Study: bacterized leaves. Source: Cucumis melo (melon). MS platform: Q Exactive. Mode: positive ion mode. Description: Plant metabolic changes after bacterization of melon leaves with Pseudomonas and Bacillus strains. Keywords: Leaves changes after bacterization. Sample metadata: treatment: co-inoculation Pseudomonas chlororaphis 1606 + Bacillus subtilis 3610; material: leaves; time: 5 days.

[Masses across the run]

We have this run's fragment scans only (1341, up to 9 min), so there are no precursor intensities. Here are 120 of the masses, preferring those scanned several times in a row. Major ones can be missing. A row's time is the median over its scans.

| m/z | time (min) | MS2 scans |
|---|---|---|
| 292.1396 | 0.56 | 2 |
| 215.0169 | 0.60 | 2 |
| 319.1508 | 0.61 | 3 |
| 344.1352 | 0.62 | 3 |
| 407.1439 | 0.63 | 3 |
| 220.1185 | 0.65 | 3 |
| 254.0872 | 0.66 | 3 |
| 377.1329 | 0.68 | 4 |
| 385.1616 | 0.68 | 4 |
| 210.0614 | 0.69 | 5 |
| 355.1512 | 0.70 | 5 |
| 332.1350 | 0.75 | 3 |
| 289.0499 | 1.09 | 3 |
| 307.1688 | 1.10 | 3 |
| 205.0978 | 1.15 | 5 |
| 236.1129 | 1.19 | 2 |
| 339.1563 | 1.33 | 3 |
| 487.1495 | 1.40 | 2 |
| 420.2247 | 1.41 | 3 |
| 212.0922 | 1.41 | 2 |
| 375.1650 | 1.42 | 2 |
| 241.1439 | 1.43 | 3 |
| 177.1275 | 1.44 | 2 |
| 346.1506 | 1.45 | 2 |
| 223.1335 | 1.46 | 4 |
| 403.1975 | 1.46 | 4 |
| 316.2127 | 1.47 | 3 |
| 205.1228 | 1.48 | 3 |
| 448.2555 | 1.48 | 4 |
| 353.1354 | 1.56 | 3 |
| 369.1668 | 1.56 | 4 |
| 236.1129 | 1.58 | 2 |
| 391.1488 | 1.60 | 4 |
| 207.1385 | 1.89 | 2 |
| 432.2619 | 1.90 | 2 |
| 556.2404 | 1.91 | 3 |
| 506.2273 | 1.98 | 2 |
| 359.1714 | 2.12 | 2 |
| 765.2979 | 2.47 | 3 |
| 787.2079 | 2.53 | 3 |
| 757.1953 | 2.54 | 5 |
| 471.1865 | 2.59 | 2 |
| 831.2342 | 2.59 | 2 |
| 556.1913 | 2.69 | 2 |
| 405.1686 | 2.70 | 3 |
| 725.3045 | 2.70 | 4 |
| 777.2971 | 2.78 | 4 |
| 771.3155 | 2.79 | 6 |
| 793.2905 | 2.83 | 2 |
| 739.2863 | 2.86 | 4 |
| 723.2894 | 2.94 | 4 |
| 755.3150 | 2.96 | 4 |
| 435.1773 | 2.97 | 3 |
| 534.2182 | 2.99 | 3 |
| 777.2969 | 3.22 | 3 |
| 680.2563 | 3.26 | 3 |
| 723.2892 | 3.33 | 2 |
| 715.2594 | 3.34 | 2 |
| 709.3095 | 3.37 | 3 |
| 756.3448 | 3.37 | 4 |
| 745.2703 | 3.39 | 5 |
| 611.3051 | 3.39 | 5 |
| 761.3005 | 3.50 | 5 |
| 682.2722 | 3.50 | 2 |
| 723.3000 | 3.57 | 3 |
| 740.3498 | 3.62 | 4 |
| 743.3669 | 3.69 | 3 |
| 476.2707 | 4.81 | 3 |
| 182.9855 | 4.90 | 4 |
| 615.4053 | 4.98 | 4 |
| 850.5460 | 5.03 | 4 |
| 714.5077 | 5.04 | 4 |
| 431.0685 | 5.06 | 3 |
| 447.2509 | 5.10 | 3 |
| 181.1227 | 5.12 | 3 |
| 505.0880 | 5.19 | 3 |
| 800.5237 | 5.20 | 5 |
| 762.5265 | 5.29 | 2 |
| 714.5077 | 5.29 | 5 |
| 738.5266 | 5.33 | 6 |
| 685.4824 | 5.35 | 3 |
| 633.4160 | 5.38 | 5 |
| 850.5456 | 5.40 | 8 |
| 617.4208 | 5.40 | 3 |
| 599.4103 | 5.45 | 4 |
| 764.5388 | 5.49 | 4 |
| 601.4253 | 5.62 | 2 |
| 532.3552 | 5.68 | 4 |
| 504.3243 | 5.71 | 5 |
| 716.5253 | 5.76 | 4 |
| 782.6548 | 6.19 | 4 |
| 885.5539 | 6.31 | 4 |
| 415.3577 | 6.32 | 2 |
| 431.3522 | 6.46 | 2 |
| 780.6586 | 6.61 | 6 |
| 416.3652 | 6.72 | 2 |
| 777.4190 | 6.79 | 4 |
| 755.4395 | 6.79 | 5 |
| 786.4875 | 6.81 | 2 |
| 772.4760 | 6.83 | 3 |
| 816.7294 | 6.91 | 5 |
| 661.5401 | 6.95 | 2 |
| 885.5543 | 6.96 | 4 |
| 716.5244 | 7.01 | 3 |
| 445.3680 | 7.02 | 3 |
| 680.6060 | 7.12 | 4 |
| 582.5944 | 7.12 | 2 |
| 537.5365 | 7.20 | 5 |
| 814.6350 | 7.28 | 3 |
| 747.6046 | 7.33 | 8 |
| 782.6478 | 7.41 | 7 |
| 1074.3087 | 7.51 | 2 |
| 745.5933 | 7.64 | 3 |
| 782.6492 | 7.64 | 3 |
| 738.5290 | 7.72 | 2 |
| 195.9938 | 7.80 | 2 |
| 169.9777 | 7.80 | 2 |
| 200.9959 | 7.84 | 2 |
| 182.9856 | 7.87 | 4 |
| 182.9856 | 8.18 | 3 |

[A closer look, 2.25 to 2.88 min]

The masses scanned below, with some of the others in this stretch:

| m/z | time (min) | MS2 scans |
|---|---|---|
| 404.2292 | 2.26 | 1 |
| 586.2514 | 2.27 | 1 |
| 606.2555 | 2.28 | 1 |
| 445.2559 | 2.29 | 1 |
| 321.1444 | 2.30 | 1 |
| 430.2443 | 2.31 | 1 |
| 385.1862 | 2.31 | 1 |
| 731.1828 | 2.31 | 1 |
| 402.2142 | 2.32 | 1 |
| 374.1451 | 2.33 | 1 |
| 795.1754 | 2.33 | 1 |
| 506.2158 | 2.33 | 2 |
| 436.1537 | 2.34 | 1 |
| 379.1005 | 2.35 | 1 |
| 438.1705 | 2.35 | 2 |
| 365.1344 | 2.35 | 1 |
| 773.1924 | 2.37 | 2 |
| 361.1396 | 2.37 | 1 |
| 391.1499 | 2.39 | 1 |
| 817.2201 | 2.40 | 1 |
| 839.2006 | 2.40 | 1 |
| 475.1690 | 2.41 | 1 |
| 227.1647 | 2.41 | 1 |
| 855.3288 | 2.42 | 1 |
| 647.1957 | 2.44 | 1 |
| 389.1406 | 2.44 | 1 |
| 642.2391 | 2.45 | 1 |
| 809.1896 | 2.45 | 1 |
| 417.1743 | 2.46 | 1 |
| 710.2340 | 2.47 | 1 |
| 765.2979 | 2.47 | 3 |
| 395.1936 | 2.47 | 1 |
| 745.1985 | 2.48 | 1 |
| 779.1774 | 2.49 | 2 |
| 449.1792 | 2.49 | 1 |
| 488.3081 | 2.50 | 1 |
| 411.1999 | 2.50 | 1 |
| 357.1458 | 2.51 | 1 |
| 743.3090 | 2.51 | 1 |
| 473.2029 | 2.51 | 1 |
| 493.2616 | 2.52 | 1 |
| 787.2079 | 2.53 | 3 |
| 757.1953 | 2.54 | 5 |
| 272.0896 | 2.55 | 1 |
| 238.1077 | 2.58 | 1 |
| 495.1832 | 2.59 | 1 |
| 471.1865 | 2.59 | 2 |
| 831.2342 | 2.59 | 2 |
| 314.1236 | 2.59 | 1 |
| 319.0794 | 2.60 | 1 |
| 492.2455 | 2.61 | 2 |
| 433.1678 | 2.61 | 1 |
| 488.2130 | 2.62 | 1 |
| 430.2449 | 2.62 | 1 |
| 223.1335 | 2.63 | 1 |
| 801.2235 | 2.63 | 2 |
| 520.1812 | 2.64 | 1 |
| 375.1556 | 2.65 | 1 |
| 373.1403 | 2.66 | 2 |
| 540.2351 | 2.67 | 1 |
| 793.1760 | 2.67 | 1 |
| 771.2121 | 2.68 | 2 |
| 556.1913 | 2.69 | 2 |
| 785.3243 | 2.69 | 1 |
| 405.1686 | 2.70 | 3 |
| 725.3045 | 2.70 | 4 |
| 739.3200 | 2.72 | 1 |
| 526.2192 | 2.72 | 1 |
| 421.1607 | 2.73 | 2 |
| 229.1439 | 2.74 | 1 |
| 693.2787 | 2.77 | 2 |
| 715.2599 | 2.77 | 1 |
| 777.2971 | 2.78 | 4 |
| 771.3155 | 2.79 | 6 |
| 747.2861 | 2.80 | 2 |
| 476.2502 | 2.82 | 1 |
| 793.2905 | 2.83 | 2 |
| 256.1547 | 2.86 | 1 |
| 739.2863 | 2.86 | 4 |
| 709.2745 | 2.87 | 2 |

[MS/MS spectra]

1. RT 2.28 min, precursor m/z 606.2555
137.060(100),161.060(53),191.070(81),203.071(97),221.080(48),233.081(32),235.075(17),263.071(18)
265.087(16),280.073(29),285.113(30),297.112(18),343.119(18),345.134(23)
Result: Ion C30H40NO12+, likely [M+NH4]+ of C30H36O12; structure open.

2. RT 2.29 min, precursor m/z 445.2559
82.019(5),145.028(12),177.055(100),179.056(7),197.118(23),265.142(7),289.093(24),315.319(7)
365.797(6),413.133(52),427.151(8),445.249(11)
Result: Best ion formula, uncertain: C21H37N2O8+. Another ion of the same compound would help confirm this.

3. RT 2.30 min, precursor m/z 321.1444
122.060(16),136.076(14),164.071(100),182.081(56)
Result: Composition C16H21N2O5+; not identified further.

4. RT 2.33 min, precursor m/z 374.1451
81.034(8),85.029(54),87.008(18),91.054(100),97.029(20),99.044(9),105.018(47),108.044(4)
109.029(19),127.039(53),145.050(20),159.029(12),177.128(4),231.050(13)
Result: [M+NH4]+ of C16H20O9; a weak lead is O=C(O)CC(=O)OCC1OC(OCc2ccccc2)C(O)C(O)C1O or something close to it. Likely class: Organooxygen compounds.

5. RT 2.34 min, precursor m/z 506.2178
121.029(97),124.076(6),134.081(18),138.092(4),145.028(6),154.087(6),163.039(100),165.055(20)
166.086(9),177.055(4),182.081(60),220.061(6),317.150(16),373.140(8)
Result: Small ions: 154.087 C8H12NO2+, 134.081 C5H12NO3+, 124.076 C7H10NO+. Candidate ion formulas, none certain: C21H36N3O9S+, score 0.18.

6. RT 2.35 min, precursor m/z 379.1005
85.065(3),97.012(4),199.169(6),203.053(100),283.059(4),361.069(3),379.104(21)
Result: Comes out with scan 4, and together they fit one molecule, C16H20O9, as [M+NH4]+ there and [M+Na]+ here. [M+Na]+ of C16H20O9; a weak lead is O=C(O)CC(=O)OCC1OC(OCc2ccccc2)C(O)C(O)C1O or something close to it. Another ion of the same compound would help confirm this.

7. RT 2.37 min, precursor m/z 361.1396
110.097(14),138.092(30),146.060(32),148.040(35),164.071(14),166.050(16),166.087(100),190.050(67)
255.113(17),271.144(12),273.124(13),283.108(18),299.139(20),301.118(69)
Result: Ion C18H21N2O6+, likely [M+H]+ of C18H20N2O6; structure open.

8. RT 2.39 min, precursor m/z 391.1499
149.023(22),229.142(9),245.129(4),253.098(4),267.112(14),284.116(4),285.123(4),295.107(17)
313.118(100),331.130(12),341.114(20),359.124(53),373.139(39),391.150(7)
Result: Mass differences fit H2O to 373.139, CH4O to 359.124. Ion C19H23N2O7+, likely [M+H]+ of C19H22N2O7; structure open.
Structure candidates for C19H22N2O7 [M+H]+, most likely first:
- Cc1c(C=O)[nH]c(Cc2[nH]c(C(=O)O)c(C)c2CCC(=O)O)c1CCC(=O)O: 0.16
- other: 0.84

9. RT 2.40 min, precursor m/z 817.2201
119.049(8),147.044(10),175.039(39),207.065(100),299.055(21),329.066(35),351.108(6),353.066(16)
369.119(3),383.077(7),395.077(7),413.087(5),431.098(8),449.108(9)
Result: [M+H]+ of C38H40O20; a weak lead is 7-O-(6-sinapoylglucosyl)isoorientin, COc1cc(C=CC(=O)OCC2OC(Oc3cc4oc(-c5ccc(O)c(O)c5)cc(=O)c4c(O)c3C3OC(CO)C(O)C(O)C3O)C(O)C(O)C2O)cc(OC)c1O or something close to it. Likely class: Flavonoids.
Structure candidates for C38H40O20 [M+H]+, most likely first:
- 7-O-(6-sinapoylglucosyl)isoorientin, COc1cc(C=CC(=O)OCC2OC(Oc3cc4oc(-c5ccc(O)c(O)c5)cc(=O)c4c(O)c3C3OC(CO)C(O)C(O)C3O)C(O)C(O)C2O)cc(OC)c1O: 0.27
- other: 0.73

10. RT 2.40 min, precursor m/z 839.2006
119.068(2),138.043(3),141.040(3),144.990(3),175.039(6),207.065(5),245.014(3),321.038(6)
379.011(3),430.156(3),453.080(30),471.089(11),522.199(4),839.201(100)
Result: Elutes with scan 9, and the two masses fit one molecule, C38H40O20, as [M+H]+ there and [M+Na]+ here. That would make the ion C38H40NaO20+.
Structure candidates for C38H40O20 [M+Na]+, most likely first:
- COc1cc(C=CC(=O)OCC2OC(OC3C(c4c(O)cc5oc(-c6ccc(O)c(O)c6)cc(=O)c5c4O)OC(CO)C(O)C3O)C(O)C(O)C2O)cc(OC)c1O (in silico): 0.14
- 7-O-(6-sinapoylglucosyl)isoorientin, COc1cc(C=CC(=O)OCC2OC(Oc3cc4oc(-c5ccc(O)c(O)c5)cc(=O)c4c(O)c3C3OC(CO)C(O)C(O)C3O)C(O)C(O)C2O)cc(OC)c1O: 0.13
- other: 0.73

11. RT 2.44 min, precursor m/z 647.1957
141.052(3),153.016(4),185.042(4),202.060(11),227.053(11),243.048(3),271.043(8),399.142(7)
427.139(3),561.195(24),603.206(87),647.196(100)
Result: Ion C29H36NaO15+, likely [M+Na]+ of C29H36O15; structure open.
Structure candidates for C29H36O15 [M+Na]+, most likely first:
- COc1cc(C=CCO)ccc1OC(CO)C(O)c1ccc(OC2OC(COC(=O)CC(=O)O)C(O)C(O)C2O)c(OC)c1 (in silico): 0.15
- other: 0.85

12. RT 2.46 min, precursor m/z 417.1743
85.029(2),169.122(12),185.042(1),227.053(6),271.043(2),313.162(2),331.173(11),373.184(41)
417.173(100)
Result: Ion C17H30NaO10+, likely [M+Na]+ of C17H30O10; structure open. Likely class: Fatty Acyls.

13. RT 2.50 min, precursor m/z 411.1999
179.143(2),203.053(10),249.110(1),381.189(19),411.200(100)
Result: Ion C19H32NaO8+, likely [M+Na]+ of C19H32O8; structure open.

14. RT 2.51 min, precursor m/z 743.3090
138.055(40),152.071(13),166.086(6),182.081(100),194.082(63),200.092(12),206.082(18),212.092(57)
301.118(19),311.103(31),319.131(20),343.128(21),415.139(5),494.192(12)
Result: Small ions: 152.071 C8H10NO2+, 138.055 C7H8NO2+.

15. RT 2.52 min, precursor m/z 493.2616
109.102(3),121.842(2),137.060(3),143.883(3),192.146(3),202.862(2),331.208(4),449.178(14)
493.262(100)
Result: Mass differences fit C6H10O5 to 331.208. Composition C21H42NaO11+; not identified further. Another ion of the same compound would help confirm this.

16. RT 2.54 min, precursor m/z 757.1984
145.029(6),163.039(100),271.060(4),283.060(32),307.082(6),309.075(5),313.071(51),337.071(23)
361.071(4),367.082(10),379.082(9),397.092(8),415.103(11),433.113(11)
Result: [M+H]+ of C36H36O18; a weak lead is O=C(C=Cc1ccc(O)c(O)c1)OCC1OC(OC2C(c3c(O)cc4oc(-c5ccc(O)cc5)cc(=O)c4c3O)OC(CO)C(O)C2O)C(O)C(O)C1O or something close to it. Likely class: Flavonoids.
Structure candidates for C36H36O18 [M+H]+, most likely first:
- O=C(C=Cc1ccc(O)c(O)c1)OCC1OC(OC2C(c3c(O)cc4oc(-c5ccc(O)cc5)cc(=O)c4c3O)OC(CO)C(O)C2O)C(O)C(O)C1O: 0.23
- Isovitexin 7-O-(6'''-caffeoyl)-glucopyranoside, O=C(C=Cc1ccc(O)c(O)c1)OCC1OC(Oc2cc3oc(-c4ccc(O)cc4)cc(=O)c3c(O)c2C2OC(CO)C(O)C(O)C2O)C(O)C(O)C1O: 0.08
- other: 0.69

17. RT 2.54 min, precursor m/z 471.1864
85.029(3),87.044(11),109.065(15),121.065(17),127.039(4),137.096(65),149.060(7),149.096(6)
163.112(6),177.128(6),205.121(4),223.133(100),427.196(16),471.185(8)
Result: Mass differences fit CO2 to 427.196. Best ion formula, uncertain: C22H31O11+.

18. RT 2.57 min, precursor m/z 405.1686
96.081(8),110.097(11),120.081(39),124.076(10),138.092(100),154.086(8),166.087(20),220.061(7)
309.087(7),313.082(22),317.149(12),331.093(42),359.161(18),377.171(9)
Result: Small ions: 138.092 C8H12NO+, 124.076 C7H10NO+, 120.081 C8H10N+, 110.097 C7H12N+, 96.081 C6H10N+.

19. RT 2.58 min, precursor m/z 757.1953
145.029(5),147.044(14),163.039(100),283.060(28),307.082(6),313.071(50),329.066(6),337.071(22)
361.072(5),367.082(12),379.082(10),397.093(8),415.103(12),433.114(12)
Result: [M+H]+ of C36H36O18; a weak lead is O=C(C=Cc1ccc(O)c(O)c1)OCC1OC(OC2C(c3c(O)cc4oc(-c5ccc(O)cc5)cc(=O)c4c3O)OC(CO)C(O)C2O)C(O)C(O)C1O or something close to it. Likely class: Flavonoids.
Structure candidates for C36H36O18 [M+H]+, most likely first:
- O=C(C=Cc1ccc(O)c(O)c1)OCC1OC(OC2C(c3c(O)cc4oc(-c5ccc(O)cc5)cc(=O)c4c3O)OC(CO)C(O)C2O)C(O)C(O)C1O: 0.23
- Isovitexin 7-O-(6'''-caffeoyl)-glucopyranoside, O=C(C=Cc1ccc(O)c(O)c1)OCC1OC(Oc2cc3oc(-c4ccc(O)cc4)cc(=O)c3c(O)c2C2OC(CO)C(O)C(O)C2O)C(O)C(O)C1O: 0.08
- other: 0.69

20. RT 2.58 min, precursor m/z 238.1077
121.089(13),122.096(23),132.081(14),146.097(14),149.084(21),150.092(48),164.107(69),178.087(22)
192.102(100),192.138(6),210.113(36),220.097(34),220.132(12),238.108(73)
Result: Ion C12H16NO4+, likely [M+H]+ of C12H15NO4; structure open.

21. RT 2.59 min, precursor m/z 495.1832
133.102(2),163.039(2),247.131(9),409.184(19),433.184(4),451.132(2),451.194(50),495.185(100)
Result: Ion C22H32NaO11+, likely [M+Na]+ of C22H32O11; structure open.

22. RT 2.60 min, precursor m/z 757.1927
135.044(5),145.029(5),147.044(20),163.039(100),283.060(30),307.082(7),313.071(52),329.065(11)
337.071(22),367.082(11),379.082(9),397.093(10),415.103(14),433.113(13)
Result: Candidate ion formulas, none certain: C43H33O13+, score 0.53; C31H37N2O20+, score 0.12. The first would be C43H32O13 as [M+H]+.

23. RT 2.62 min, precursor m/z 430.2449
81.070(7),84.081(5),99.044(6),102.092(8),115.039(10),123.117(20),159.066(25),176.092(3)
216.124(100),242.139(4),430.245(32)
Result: [M+H]+ of C21H35NO8, probably COC(=O)CCC(=O)OCCN1C(C)(C)CC(OC(=O)CCC(=O)OC)CC1(C)C. Likely class: Carboxylic acids and derivatives.
Structure candidates for C21H35NO8 [M+H]+, most likely first:
- COC(=O)CCC(=O)OCCN1C(C)(C)CC(OC(=O)CCC(=O)OC)CC1(C)C: 0.78
- other: 0.22

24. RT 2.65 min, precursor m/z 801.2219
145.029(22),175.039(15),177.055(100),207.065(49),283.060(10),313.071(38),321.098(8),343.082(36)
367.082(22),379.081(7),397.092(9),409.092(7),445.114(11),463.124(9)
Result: [M+H]+ of C38H40O19; a weak lead is 6'''-O-Sinapoylsaponarin, COc1cc(C=CC(=O)OCC2OC(Oc3cc4oc(-c5ccc(O)cc5)cc(=O)c4c(O)c3C3OC(CO)C(O)C(O)C3O)C(O)C(O)C2O)cc(OC)c1O or something close to it. Likely class: Flavonoids.
Structure candidates for C38H40O19 [M+H]+, most likely first:
- 6'''-O-Sinapoylsaponarin, COc1cc(C=CC(=O)OCC2OC(Oc3cc4oc(-c5ccc(O)cc5)cc(=O)c4c(O)c3C3OC(CO)C(O)C(O)C3O)C(O)C(O)C2O)cc(OC)c1O: 0.14
- 2''-O-(6-sinapoylglucosyl)isovitexin, COc1cc(C=CC(=O)OCC2OC(OC3C(c4c(O)cc5oc(-c6ccc(O)cc6)cc(=O)c5c4O)OC(CO)C(O)C3O)C(O)C(O)C2O)cc(OC)c1O: 0.09
- other: 0.77

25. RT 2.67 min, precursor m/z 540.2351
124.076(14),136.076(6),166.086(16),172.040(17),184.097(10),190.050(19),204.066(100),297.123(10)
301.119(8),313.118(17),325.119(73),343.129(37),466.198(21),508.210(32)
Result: Mass differences fit CH4O to 508.210. Best ion formula, uncertain: C28H34N3O8+.

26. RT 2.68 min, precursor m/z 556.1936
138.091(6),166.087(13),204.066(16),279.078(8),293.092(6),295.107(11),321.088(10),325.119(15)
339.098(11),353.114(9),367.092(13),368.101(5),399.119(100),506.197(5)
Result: Small ions: 138.091 C8H12NO+. Candidate ion formulas, none certain: C27H30N3O10+, score 0.20.

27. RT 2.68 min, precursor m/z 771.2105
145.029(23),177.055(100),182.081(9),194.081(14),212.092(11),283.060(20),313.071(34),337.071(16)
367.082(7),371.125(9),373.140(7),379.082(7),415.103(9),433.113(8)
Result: Composition C37H39O18+; not identified further. Likely class: Flavonoids. A better scan would help confirm this.

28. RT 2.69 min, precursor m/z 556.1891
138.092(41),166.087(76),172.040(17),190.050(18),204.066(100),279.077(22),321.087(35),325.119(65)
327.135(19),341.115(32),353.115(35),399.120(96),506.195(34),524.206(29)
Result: Small ions: 138.092 C8H12NO+.

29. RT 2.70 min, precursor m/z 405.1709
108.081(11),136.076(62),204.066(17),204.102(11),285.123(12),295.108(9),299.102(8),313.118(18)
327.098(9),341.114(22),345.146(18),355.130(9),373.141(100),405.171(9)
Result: Small ions: 136.076 C8H10NO+, 108.081 C7H10N+.

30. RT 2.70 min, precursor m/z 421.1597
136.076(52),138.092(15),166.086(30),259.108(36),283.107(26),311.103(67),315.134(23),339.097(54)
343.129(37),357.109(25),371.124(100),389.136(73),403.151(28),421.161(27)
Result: Mass differences fit C6H10O5 to 259.108. Best ion formula, uncertain: C20H25N2O8+. A better scan would help confirm this.

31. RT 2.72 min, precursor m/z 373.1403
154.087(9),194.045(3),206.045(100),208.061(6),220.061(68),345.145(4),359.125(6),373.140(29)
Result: Best ion formula, uncertain: C19H21N2O6+.

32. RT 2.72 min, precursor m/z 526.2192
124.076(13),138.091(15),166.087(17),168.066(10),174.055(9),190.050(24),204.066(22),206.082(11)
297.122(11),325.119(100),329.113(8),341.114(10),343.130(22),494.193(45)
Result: Mass differences fit CH4O to 494.193. Ion C27H32N3O8+, likely [M+H]+ of C27H31N3O8; structure open.

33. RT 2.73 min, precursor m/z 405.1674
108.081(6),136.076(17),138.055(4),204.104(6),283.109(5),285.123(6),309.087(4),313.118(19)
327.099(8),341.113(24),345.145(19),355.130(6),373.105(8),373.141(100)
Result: Mass differences fit CH4O to 373.141. Small ions: 136.076 C8H10NO+, 108.081 C7H10N+. Candidate ion formulas, none certain: C20H25N2O7+, score 0.29.

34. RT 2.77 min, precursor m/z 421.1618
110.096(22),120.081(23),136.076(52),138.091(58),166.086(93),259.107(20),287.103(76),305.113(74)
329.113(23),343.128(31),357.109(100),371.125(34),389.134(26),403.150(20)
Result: Mass differences fit H2O to 403.150, CH4O to 389.134. Ion C20H25N2O8+, likely [M+H]+ of C20H24N2O8; structure open.

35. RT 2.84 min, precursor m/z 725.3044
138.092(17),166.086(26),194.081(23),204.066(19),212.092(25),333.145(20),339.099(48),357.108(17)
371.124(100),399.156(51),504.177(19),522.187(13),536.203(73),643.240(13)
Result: Small ions: 138.092 C8H12NO+.

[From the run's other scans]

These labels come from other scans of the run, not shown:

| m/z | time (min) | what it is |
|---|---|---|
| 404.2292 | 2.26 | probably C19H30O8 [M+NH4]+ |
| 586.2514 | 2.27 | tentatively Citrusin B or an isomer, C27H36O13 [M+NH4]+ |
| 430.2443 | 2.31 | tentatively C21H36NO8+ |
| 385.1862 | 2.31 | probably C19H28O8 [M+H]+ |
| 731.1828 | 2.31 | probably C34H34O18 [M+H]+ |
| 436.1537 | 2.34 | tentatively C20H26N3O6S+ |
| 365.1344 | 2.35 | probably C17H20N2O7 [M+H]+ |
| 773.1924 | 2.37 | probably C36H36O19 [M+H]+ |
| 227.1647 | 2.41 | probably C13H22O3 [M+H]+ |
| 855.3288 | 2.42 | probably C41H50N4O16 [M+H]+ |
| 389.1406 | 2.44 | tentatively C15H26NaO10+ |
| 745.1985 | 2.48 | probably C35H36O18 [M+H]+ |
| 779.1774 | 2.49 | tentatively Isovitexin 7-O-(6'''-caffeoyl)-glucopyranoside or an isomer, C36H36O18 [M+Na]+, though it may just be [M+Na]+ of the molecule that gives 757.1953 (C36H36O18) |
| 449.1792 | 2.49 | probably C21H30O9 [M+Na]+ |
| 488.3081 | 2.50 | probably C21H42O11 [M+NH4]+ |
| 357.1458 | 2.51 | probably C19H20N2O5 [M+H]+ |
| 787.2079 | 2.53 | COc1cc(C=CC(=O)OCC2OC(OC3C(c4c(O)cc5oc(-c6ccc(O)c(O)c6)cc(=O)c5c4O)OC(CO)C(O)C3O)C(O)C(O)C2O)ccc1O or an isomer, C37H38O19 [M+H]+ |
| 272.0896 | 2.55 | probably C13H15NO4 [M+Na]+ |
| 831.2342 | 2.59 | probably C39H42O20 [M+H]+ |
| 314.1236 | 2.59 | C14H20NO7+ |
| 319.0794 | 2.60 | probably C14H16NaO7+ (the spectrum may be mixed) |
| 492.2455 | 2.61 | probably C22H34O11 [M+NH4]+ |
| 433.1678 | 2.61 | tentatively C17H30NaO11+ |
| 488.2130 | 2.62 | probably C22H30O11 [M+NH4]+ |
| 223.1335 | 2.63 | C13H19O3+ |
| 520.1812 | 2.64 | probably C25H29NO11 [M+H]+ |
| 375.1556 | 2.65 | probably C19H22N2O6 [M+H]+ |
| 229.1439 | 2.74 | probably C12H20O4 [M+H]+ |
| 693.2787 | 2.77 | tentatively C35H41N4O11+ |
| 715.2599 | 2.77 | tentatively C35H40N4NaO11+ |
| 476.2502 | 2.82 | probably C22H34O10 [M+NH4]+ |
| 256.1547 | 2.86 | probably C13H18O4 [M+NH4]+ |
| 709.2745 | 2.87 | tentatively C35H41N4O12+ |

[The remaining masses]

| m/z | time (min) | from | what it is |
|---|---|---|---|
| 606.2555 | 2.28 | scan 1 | probably C30H36O12 [M+NH4]+ |
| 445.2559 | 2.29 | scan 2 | tentatively C21H37N2O8+ |
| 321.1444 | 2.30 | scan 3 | C16H21N2O5+ |
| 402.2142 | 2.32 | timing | probably [M+NH4]+ of the molecule that gives 385.1862 (C19H28O8) |
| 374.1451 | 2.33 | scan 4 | tentatively O=C(O)CC(=O)OCC1OC(OCc2ccccc2)C(O)C(O)C1O or an isomer, C16H20O9 [M+NH4]+ |
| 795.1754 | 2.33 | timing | probably [M+Na]+ of the molecule that gives 773.1924 (C36H36O19) |
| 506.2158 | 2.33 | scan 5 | not assigned |
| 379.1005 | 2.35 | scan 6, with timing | probably [M+Na]+ of the molecule that gives 374.1451 (tentatively O=C(O)CC(=O)OCC1OC(OCc2ccccc2)C(O)C(O)C1O or an isomer) |
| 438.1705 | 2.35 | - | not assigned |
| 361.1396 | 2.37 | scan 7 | probably C18H20N2O6 [M+H]+ |
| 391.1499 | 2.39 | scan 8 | probably C19H22N2O7 [M+H]+ |
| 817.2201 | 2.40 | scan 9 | tentatively 7-O-(6-sinapoylglucosyl)isoorientin or an isomer, C38H40O20 [M+H]+ |
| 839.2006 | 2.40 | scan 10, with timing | probably [M+Na]+ of the molecule that gives 817.2201 (tentatively 7-O-(6-sinapoylglucosyl)isoorientin or an isomer) |
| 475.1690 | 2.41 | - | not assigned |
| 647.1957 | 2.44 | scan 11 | probably C29H36O15 [M+Na]+ |
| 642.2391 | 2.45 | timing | probably [M+NH4]+ of the molecule that gives 647.1957 (C29H36O15) |
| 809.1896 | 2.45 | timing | probably [M+Na]+ of the molecule that gives 787.2079 (C37H38O19) |
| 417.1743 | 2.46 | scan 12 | probably C17H30O10 [M+Na]+ |
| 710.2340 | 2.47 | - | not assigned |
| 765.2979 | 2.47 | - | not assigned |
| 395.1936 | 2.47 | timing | probably [M+H]+ of the molecule that gives 417.1743 (C17H30O10) |
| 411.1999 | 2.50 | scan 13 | probably C19H32O8 [M+Na]+ |
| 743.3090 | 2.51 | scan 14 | not assigned |
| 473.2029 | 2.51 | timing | probably [M+H]+ of the molecule that gives 495.1832 (C22H32O11) |
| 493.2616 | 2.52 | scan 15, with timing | probably [M+Na]+ of the molecule that gives 488.3081 (C21H42O11) |
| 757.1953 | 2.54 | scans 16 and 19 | tentatively O=C(C=Cc1ccc(O)c(O)c1)OCC1OC(OC2C(c3c(O)cc4oc(-c5ccc(O)cc5)cc(=O)c4c3O)OC(CO)C(O)C2O)C(O)C(O)C1O or an isomer, C36H36O18 [M+H]+ |
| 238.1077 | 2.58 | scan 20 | probably C12H15NO4 [M+H]+ |
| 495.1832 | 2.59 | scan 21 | probably C22H32O11 [M+Na]+ |
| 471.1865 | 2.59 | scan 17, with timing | probably [M+H]+ of the molecule that gives 488.2130 (C22H30O11) |
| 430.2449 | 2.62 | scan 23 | likely COC(=O)CCC(=O)OCCN1C(C)(C)CC(OC(=O)CCC(=O)OC)CC1(C)C, C21H35NO8 [M+H]+, usually a lab contaminant |
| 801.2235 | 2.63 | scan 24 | tentatively 6'''-O-Sinapoylsaponarin or an isomer, C38H40O19 [M+H]+ |
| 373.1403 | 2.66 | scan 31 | tentatively C19H21N2O6+ |
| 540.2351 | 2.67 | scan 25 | tentatively C28H34N3O8+ |
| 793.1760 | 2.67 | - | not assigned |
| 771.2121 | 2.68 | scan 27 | probably C37H39O18+ |
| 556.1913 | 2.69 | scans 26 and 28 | not assigned |
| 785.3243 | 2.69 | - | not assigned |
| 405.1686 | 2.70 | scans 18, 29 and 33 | not assigned |
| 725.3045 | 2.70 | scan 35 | not assigned |
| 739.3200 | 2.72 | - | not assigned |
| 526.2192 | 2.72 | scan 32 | probably C27H31N3O8 [M+H]+ |
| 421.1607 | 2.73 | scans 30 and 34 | probably C20H24N2O8 [M+H]+ |
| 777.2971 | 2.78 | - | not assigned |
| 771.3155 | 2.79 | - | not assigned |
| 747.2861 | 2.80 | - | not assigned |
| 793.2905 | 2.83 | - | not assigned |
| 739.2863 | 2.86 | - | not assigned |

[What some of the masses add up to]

- At 2.31 min, 2 masses probably come from one molecule, C19H28O8: 385.1862 [M+H]+ and 402.2142 [M+NH4]+.
- At 2.33 min, 2 masses probably come from one molecule, tentatively O=C(O)CC(=O)OCC1OC(OCc2ccccc2)C(O)C(O)C1O or an isomer (C16H20O9): 374.1451 [M+NH4]+ and 379.1005 [M+Na]+.
- At 2.37 min, 2 masses probably come from one molecule, C36H36O19: 773.1924 [M+H]+ and 795.1754 [M+Na]+.
- At 2.40 min, 2 masses probably come from one molecule, tentatively 7-O-(6-sinapoylglucosyl)isoorientin or an isomer (C38H40O20): 817.2201 [M+H]+ and 839.2006 [M+Na]+.
- At 2.44 min, 2 masses probably come from one molecule, C29H36O15: 647.1957 [M+Na]+ and 642.2391 [M+NH4]+.
- At 2.46 min, 2 masses probably come from one molecule, C17H30O10: 417.1743 [M+Na]+ and 395.1936 [M+H]+.
- At 2.50 min, 2 masses probably come from one molecule, C21H42O11: 488.3081 [M+NH4]+ and 493.2616 [M+Na]+.
- At 2.53 min, 2 masses probably come from one molecule, COc1cc(C=CC(=O)OCC2OC(OC3C(c4c(O)cc5oc(-c6ccc(O)c(O)c6)cc(=O)c5c4O)OC(CO)C(O)C3O)C(O)C(O)C2O)ccc1O or an isomer (C37H38O19): 787.2079 [M+H]+ and 809.1896 [M+Na]+.
- At 2.59 min, 2 masses probably come from one molecule, C22H32O11: 495.1832 [M+Na]+ and 473.2029 [M+H]+.
- At 2.62 min, 2 masses probably come from one molecule, C22H30O11: 488.2130 [M+NH4]+ and 471.1865 [M+H]+.